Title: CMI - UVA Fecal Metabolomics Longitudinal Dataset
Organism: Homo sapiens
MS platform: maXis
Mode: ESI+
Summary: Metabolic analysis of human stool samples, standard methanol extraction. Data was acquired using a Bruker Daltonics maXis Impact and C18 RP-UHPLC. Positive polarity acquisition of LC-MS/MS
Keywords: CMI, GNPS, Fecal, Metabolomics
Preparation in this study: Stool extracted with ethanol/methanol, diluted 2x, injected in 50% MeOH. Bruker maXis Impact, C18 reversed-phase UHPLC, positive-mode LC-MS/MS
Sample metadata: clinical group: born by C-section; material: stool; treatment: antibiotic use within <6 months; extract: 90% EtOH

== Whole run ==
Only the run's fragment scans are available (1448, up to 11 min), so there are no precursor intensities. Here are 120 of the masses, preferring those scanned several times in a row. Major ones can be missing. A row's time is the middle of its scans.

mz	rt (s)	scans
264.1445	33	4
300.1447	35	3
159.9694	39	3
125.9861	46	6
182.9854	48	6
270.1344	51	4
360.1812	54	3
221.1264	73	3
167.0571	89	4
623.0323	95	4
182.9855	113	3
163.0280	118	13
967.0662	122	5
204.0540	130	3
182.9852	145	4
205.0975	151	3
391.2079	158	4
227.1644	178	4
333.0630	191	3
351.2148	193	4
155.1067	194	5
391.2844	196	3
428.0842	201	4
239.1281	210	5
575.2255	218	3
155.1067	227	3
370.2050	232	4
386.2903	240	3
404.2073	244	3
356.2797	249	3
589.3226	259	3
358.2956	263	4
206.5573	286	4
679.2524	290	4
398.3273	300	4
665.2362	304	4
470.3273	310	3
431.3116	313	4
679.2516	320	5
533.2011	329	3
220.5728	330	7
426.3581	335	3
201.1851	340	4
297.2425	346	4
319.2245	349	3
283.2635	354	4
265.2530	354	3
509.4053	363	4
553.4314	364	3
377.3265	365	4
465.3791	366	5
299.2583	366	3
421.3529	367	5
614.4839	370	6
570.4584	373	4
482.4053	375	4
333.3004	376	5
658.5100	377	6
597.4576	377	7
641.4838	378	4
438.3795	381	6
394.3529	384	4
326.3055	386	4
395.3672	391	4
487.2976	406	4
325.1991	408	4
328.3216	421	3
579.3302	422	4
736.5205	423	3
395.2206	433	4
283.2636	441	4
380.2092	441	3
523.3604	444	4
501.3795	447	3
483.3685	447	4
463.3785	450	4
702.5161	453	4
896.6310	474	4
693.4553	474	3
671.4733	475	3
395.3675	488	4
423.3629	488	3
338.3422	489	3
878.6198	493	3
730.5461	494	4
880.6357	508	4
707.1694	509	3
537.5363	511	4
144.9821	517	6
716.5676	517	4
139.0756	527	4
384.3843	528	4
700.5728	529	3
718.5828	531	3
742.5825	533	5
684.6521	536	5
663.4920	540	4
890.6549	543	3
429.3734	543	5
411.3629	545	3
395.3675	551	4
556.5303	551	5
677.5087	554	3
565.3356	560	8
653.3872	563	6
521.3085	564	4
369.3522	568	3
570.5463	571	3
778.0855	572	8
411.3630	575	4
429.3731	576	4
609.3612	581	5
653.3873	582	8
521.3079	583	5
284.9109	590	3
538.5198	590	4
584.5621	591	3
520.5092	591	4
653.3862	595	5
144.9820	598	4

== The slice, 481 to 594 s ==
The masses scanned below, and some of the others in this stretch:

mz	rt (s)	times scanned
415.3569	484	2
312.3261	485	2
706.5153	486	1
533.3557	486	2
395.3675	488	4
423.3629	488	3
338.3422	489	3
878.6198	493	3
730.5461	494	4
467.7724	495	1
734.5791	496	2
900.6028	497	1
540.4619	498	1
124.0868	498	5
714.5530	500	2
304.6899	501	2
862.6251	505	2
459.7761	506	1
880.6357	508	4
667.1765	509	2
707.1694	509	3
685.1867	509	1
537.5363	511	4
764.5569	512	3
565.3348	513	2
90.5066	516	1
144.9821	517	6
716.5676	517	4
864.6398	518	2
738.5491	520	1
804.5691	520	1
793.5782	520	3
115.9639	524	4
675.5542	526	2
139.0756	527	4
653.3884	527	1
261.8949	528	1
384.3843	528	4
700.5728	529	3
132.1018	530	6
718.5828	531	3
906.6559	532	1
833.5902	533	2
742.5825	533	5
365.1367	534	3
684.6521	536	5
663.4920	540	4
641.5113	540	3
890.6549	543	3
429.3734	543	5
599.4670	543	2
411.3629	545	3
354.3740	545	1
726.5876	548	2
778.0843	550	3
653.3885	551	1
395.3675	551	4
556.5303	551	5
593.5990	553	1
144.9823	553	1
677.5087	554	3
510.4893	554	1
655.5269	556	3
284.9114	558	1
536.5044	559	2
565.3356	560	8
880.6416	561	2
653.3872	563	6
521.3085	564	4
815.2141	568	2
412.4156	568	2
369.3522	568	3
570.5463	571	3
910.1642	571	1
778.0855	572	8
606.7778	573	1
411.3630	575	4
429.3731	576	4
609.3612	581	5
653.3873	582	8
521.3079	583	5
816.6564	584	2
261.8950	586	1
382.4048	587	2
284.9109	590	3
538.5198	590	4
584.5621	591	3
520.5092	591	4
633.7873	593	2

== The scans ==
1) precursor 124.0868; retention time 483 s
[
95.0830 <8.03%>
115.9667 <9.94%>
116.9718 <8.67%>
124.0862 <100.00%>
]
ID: Tentative composition C6H10N3+.

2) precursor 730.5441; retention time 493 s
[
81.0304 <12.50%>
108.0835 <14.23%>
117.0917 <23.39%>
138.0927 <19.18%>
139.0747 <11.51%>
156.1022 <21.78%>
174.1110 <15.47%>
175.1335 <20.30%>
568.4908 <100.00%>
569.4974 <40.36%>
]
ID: Tentative composition C40H76NO10+. A better scan would help confirm this.

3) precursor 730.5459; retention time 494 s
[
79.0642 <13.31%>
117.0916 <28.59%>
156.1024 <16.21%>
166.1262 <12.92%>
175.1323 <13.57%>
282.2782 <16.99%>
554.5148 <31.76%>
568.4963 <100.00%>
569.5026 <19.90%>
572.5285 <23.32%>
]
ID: Likely formula C40H75NO10 ([M+H]+, ion C40H76NO10+). A better scan would help confirm this. Estimated probability 0.78.
Peak formulas, by exact mass: 117.0916 C6H13O2+; 156.1024 C8H14NO2+; 175.1323 C9H19O3+; 554.5148 C34H68NO4+ loss of C6H8O6; 568.4963 C34H66NO5+ loss of C6H10O5

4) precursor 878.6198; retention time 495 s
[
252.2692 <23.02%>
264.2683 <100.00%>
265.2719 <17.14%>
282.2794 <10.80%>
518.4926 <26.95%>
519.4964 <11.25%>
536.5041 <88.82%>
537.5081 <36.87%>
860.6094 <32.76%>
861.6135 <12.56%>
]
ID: A weak lead: Hex2Cer 34:1;O3, C46H87NO14, [M+H]+. Estimated probability 0.89.
Peak formulas, by exact mass: 252.2692 C17H34N+; 264.2683 C18H34N+; 282.2794 C18H36NO+; 518.4926 C34H64NO2+; 536.5041 C34H66NO3+; 860.6094 C46H86NO13+ loss of H2O

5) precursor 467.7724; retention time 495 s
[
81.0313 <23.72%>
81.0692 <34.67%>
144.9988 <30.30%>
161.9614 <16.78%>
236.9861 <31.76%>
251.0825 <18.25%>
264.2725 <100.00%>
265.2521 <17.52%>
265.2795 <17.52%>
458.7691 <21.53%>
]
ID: No formula scored well. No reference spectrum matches.

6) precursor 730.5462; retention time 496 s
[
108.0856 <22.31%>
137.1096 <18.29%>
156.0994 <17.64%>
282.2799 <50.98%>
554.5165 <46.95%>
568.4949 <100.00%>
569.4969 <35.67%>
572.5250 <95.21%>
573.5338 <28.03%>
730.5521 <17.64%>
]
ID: Tentative composition C40H76NO10+. Estimated probability 0.59.
Peak formulas, by exact mass: 282.2799 C18H36NO+; 554.5165 C34H68NO4+ loss of C6H8O6; 568.4949 C34H66NO5+ loss of C6H10O5; 572.5250 C34H70NO5+ loss of C6H6O5; 730.5521 C40H76NO10+ precursor

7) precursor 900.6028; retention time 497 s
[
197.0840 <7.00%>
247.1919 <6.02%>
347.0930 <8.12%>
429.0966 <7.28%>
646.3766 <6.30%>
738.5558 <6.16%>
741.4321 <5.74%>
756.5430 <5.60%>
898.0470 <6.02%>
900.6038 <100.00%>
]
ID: Appears at about the same time as scan 4, and together they fit one molecule, C46H87NO14, as [M+H]+ there and [M+Na]+ here. That would make the ion C46H87NNaO14+.

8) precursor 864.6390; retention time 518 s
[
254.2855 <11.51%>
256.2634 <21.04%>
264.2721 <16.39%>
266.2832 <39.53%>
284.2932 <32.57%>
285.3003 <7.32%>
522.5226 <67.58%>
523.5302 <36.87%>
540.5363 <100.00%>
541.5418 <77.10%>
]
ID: A weak lead: Hex2Cer 34:0;O2, C46H89NO13, [M+H]+.

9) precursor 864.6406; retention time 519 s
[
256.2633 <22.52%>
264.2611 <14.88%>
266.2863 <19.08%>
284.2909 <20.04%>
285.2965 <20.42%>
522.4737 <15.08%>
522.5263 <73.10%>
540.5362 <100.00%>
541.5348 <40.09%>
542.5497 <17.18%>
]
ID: Likely formula C46H89NO13 ([M+H]+, ion C46H90NO13+). Estimated probability 0.75. Likely class: Sphingolipids.
Peak formulas, by exact mass: 256.2633 C16H34NO+; 522.5263 C34H68NO2+; 540.5362 C34H70NO3+; 542.5497 C34H72NO3+

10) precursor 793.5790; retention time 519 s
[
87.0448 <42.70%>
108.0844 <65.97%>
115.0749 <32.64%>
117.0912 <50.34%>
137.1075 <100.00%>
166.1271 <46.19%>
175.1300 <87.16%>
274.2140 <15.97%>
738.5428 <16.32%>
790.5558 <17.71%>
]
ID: Low-mass fragments fit 137.1075 C8H13N2+, 117.0912 C6H13O2+. No formula scored well. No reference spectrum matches.

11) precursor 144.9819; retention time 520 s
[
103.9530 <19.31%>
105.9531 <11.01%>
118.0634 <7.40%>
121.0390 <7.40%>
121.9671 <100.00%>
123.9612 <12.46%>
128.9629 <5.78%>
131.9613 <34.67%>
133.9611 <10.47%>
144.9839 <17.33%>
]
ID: Likely inorganic or metal-containing ion. Estimated probability 0.80.

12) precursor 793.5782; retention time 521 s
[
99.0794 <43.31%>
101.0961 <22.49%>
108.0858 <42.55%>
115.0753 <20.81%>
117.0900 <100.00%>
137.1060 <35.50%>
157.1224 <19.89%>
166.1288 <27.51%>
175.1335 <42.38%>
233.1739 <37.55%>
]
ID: Low-mass fragments fit 157.1224 C9H17O2+, 115.0753 C6H11O2+, 101.0961 C6H13O+. No formula scored well. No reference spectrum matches.

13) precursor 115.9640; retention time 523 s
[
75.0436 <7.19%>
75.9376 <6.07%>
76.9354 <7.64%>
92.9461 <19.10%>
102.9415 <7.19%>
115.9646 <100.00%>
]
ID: Likely inorganic or metal-containing ion. Estimated probability 0.80.

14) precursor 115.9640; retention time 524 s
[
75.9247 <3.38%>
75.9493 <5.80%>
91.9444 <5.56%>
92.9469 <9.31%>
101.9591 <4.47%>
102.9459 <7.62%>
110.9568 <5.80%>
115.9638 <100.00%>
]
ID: Likely inorganic or metal-containing ion. Estimated probability 0.65.

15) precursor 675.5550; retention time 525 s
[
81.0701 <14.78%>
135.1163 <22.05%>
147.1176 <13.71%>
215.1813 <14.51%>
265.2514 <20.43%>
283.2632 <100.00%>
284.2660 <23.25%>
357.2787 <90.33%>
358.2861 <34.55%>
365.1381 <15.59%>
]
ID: Tentative composition C42H75O6+. Estimated probability 0.78.
Peak formulas, by exact mass: 81.0701 C6H9+; 135.1163 C10H15+; 147.1176 C11H15+; 283.2632 C18H35O2+; 357.2787 C24H37O2+; 358.2861 C24H38O2+•

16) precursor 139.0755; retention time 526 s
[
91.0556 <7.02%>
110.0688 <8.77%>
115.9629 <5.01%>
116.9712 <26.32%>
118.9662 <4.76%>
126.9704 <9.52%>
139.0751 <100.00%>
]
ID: Likely formula C8H10O2 ([M+H]+, ion C8H11O2+).

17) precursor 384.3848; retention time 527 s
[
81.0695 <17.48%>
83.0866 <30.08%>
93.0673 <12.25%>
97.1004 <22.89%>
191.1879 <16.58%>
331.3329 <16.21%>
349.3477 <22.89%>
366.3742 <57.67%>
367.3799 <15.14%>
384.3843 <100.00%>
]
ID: Tentative composition C24H50NO2+.

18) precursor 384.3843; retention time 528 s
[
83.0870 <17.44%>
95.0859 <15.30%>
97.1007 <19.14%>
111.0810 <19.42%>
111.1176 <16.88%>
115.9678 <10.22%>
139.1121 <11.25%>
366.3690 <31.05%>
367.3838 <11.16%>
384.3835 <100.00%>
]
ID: The ion is C24H50NO2+. A better scan would help confirm this.

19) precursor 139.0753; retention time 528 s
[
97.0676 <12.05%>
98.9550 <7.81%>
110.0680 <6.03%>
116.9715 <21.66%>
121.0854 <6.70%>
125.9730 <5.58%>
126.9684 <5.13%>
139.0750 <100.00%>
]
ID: Likely formula C8H10O2 ([M+H]+, ion C8H11O2+).

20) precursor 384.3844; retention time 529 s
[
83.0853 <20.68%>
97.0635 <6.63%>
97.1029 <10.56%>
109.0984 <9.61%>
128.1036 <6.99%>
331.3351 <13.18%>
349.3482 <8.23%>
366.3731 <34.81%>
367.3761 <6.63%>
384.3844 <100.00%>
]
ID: The ion is C24H50NO2+.

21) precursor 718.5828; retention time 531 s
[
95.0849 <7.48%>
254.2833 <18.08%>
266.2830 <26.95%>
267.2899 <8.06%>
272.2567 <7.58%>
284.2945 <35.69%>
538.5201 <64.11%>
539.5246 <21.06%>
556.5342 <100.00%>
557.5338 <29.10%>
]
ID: Tentative composition C40H80NO9+. This ion alone may not settle the call.

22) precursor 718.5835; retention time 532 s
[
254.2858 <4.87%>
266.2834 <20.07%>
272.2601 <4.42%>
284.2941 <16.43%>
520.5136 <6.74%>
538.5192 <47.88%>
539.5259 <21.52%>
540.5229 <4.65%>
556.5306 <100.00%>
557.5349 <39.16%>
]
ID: A weak lead: HexCer 34:0;O3, C40H79NO9, [M+H]+. Estimated probability 0.57.
Peak formulas, by exact mass: 266.2834 C18H36N+; 284.2941 C18H38NO+; 538.5192 C34H68NO3+ loss of C6H12O6; 556.5306 C34H70NO4+ loss of C6H10O5

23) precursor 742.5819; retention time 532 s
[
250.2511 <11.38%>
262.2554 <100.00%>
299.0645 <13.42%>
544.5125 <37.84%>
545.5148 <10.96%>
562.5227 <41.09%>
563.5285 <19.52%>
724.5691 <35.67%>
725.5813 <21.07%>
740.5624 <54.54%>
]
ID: The ion is C42H80NO9+. A better scan would help confirm this.

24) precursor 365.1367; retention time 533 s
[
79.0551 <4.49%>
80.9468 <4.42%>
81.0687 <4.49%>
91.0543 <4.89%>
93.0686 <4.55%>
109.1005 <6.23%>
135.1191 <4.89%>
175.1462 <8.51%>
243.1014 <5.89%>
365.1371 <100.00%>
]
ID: Tentative composition C20H22NaO5+.

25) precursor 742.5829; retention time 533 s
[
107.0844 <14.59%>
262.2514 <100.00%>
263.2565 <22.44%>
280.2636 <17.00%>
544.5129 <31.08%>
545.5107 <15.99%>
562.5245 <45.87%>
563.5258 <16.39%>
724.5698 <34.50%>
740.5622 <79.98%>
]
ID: The ion is C42H80NO9+. A better scan would help confirm this.

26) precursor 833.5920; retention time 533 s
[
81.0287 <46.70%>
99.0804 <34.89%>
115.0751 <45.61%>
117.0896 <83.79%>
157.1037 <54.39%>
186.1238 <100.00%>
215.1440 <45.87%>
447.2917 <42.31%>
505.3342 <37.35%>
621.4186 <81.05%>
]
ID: Low-mass fragments fit 115.0751 C6H11O2+, 99.0804 C6H11O+. No formula scored well. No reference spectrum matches.

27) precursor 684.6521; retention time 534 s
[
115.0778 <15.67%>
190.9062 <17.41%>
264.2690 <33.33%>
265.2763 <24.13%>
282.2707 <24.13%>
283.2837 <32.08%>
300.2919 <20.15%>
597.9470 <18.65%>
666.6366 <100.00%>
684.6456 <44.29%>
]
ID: Tentative composition C42H86NO5+.

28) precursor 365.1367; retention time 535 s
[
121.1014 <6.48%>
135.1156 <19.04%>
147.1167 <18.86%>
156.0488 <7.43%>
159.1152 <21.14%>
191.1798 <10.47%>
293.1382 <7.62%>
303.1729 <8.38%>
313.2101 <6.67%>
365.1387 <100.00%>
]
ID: Low-mass fragments fit 147.1167 C11H15+, 121.1014 C9H13+. No formula scored well. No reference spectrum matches.

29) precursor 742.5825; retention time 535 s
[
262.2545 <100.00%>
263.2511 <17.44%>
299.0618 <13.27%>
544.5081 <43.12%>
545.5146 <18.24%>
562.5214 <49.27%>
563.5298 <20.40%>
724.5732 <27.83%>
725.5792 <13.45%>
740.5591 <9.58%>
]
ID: The ion is C42H80NO9+. Estimated probability 0.96. Likely class: Sphingolipids. A better scan would help confirm this.
Peak formulas, by exact mass: 544.5081 C36H66NO2+ loss of C6H14O7; 545.5146 C33H69O5+ loss of C9H11NO4; 562.5214 C36H68NO3+ loss of C6H12O6; 724.5732 C42H78NO8+ loss of H2O

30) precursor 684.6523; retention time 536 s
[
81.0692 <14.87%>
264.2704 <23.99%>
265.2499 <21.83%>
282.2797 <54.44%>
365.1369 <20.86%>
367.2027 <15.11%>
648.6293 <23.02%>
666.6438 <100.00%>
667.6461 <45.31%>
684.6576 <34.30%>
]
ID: The ion is C42H86NO5+. A better scan would help confirm this.

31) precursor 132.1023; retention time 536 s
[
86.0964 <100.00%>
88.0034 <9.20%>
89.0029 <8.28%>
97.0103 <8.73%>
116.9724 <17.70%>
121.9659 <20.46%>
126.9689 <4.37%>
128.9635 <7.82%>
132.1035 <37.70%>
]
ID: Tentatively Leucine, CC(C)CC(N)C(=O)O or a related isomer (C6H13NO2, [M+H]+). Estimated probability 0.67. Likely class: Carboxylic acids and derivatives.
Peak formulas, by exact mass: 86.0964 C5H12N+ loss of CH2O2; 132.1035 C6H14NO2+ precursor

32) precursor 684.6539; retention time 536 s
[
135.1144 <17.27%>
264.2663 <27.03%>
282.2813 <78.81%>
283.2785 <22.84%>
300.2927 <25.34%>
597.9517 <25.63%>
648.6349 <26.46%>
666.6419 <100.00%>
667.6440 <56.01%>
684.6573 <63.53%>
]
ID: Mass differences fit H2O to 666.6419, 2 H2O to 648.6349. No formula scored well. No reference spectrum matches.

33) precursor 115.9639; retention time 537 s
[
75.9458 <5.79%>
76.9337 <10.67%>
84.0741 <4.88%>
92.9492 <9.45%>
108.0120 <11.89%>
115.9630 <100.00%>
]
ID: Likely inorganic or metal-containing ion. Estimated probability 0.65.

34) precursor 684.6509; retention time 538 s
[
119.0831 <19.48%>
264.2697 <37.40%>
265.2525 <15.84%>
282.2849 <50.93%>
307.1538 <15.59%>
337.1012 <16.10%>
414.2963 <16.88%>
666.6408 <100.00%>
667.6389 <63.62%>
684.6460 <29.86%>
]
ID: A weak lead: Cer 42:0;O4, C42H85NO5, [M+H]+. Some main peaks are unassigned, so the spectrum may be mixed.

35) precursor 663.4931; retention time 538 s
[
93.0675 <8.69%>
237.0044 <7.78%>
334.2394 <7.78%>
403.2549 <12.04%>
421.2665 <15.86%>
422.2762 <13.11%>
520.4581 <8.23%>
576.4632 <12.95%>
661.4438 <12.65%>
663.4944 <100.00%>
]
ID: The ion is C36H68N2NaO7+. This ion alone may not settle the call.

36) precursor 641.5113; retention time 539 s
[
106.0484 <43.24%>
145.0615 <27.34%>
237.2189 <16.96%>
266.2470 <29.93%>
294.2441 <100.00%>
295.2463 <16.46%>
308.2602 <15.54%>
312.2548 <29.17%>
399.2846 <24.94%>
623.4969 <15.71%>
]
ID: Likely formula C36H68N2O7 ([M+H]+, ion C36H69N2O7+). Estimated probability 0.96. Likely class: Carboxylic acids and derivatives.
Structure candidates for C36H68N2O7 [M+H]+, most likely first: Topostin D (D640), CCCCCCCCCCCCCC(CC(=O)NCC(=O)NC(CO)C(=O)O)OC(=O)CCCCCCCCCCCC(C)C (0.14); CC(C)CCCCCCCCCCCC(=O)OC(CCCCCCCCCCC(C)C)CC(=O)NCC(=O)NC(CO)C(=O)O (0.14); NAGlySer 15:0/16:0, CCCCCCCCCCCCCCC(=O)OC(CCCCCCCC)CCCCCCC(=O)NCC(=O)NC(CO)C(=O)O (0.04); other (0.68)
Peak formulas, by exact mass: 145.0615 C5H9N2O3+; 266.2470 C17H32NO+; 294.2441 C18H32NO2+; 312.2548 C18H34NO3+; 399.2846 C21H39N2O5+

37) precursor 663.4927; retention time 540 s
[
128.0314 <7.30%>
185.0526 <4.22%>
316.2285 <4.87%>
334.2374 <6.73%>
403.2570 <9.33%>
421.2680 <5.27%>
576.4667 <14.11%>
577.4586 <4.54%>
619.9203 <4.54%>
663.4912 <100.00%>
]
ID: Elutes with scan 36, and together they fit one molecule, C36H68N2O7, as [M+H]+ there and [M+Na]+ here. So this ion is probably C36H68N2NaO7+.

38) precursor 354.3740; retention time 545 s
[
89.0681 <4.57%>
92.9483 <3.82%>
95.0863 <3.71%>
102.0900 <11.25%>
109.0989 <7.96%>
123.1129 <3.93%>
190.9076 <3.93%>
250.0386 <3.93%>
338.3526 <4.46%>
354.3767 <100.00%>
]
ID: No formula scored well. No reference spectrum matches.

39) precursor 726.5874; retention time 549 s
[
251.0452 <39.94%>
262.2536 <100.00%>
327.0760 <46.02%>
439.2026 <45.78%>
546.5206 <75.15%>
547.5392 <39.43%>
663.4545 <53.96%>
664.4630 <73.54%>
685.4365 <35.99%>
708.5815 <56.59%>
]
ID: Likely formula C42H79NO8 ([M+H]+, ion C42H80NO8+).

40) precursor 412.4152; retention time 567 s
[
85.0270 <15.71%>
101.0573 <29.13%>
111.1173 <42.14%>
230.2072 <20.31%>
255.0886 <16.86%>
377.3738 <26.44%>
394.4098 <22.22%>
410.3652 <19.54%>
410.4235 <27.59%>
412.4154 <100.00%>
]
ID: Tentative composition C26H54NO2+.

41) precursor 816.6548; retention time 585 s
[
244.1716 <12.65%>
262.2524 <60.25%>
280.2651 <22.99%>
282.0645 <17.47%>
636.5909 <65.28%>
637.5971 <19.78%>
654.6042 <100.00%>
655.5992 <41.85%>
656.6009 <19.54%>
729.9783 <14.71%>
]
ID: A weak lead: HexCer 40:1;O4, C46H89NO10, [M+H]+. Estimated probability 0.52.
Peak formulas, by exact mass: 262.2524 C18H32N+; 636.5909 C40H78NO4+ loss of C6H12O6; 654.6042 C40H80NO5+ loss of C6H10O5

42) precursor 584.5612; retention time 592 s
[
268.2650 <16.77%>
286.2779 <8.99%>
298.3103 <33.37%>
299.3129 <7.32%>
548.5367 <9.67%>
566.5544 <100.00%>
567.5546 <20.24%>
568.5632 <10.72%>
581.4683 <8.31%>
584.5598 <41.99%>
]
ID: The ion is C36H74NO4+. A better scan would help confirm this.

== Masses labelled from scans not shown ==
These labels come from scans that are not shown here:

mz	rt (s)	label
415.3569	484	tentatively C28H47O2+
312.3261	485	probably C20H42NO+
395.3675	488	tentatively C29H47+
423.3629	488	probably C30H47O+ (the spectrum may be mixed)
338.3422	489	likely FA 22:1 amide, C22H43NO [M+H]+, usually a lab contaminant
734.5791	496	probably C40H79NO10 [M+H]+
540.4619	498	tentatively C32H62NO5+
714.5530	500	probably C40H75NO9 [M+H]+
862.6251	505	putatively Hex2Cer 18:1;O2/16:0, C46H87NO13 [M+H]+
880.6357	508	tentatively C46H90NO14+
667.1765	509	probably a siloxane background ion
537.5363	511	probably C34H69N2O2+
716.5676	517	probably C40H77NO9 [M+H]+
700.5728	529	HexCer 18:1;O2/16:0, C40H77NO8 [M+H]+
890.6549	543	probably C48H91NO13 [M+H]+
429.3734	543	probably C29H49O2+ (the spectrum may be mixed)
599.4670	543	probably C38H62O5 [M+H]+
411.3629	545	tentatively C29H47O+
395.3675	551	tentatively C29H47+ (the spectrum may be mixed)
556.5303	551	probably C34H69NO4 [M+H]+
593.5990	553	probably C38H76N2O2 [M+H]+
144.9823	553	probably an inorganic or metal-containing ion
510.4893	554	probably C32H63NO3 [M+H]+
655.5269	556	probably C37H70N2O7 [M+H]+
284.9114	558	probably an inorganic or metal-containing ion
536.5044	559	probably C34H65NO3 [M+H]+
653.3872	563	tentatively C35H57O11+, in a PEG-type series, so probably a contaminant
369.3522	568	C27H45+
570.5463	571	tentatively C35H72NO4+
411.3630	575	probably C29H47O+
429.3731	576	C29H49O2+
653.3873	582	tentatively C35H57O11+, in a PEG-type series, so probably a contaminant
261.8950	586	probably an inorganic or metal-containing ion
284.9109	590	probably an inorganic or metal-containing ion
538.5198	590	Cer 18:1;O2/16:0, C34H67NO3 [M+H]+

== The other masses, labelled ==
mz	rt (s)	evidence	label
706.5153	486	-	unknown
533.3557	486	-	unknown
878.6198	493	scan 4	tentatively Hex2Cer 34:1;O3, C46H87NO14 [M+H]+
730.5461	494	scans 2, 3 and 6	probably C40H75NO10 [M+H]+
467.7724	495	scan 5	unknown
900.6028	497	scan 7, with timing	probably [M+Na]+ of the molecule that gives 878.6198 (tentatively Hex2Cer 34:1;O3)
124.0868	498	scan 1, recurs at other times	tentatively C6H10N3+ (perhaps background, or a peak's tail)
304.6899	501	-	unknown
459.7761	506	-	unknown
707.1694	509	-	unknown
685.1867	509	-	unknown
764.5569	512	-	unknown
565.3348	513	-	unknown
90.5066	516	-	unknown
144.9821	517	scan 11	probably an inorganic or metal-containing ion
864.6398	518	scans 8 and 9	tentatively Hex2Cer 34:0;O2, C46H89NO13 [M+H]+
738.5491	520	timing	probably [M+Na]+ of the molecule that gives 716.5676 (C40H77NO9)
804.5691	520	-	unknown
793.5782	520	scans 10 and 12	unknown
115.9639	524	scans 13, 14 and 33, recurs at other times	probably an inorganic or metal-containing ion (perhaps background, or a peak's tail)
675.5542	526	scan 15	tentatively C42H75O6+
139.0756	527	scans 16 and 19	probably C8H10O2 [M+H]+
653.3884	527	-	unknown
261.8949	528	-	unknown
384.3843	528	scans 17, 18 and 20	tentatively C24H50NO2+
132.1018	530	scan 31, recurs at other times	tentatively Leucine or an isomer, C6H13NO2 [M+H]+ (perhaps background, or a peak's tail)
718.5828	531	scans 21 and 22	tentatively HexCer 34:0;O3, C40H79NO9 [M+H]+
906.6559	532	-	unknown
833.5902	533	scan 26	unknown
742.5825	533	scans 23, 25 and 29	probably C42H80NO9+
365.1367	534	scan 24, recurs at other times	tentatively C20H22NaO5+ (perhaps background, or a peak's tail)
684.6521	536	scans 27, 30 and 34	tentatively Cer 42:0;O4, C42H85NO5 [M+H]+ (the spectrum may be mixed)
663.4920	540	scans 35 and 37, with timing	probably [M+Na]+ of the molecule that gives 641.5113 (C36H68N2O7)
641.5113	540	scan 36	probably C36H68N2O7 [M+H]+
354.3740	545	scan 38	unknown
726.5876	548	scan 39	probably C42H79NO8 [M+H]+
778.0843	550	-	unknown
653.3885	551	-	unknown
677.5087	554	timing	probably [M+Na]+ of the molecule that gives 655.5269 (C37H70N2O7)
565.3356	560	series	probably an ethoxylated polymer, in a series with steps of C2H4O
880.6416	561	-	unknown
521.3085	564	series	probably an ethoxylated polymer, in a series with steps of C2H4O
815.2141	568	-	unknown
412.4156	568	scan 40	tentatively C26H54NO2+
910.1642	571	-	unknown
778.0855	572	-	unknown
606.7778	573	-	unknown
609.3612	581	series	probably an ethoxylated polymer, in a series with steps of C2H4O
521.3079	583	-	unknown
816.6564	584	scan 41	tentatively HexCer 40:1;O4, C46H89NO10 [M+H]+
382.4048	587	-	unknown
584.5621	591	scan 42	probably C36H74NO4+
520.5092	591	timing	probably [M+H-H2O]+ of the molecule that gives 538.5198 (Cer 18:1;O2/16:0)
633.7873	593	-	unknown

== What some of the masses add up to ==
- At 493 s, 2 masses probably come from one molecule, tentatively Hex2Cer 34:1;O3 (C46H87NO14): 878.6198 [M+H]+ and 900.6028 [M+Na]+.
- At 517 s, 2 masses probably come from one molecule, C40H77NO9: 716.5676 [M+H]+ and 738.5491 [M+Na]+.
- At 540 s, 2 masses probably come from one molecule, C36H68N2O7: 641.5113 [M+H]+ and 663.4920 [M+Na]+.
- At 556 s, 2 masses probably come from one molecule, C37H70N2O7: 655.5269 [M+H]+ and 677.5087 [M+Na]+.
- At 590 s, 2 masses probably come from one molecule, Cer 18:1;O2/16:0 (C34H67NO3): 538.5198 [M+H]+ and 520.5092 [M+H-H2O]+.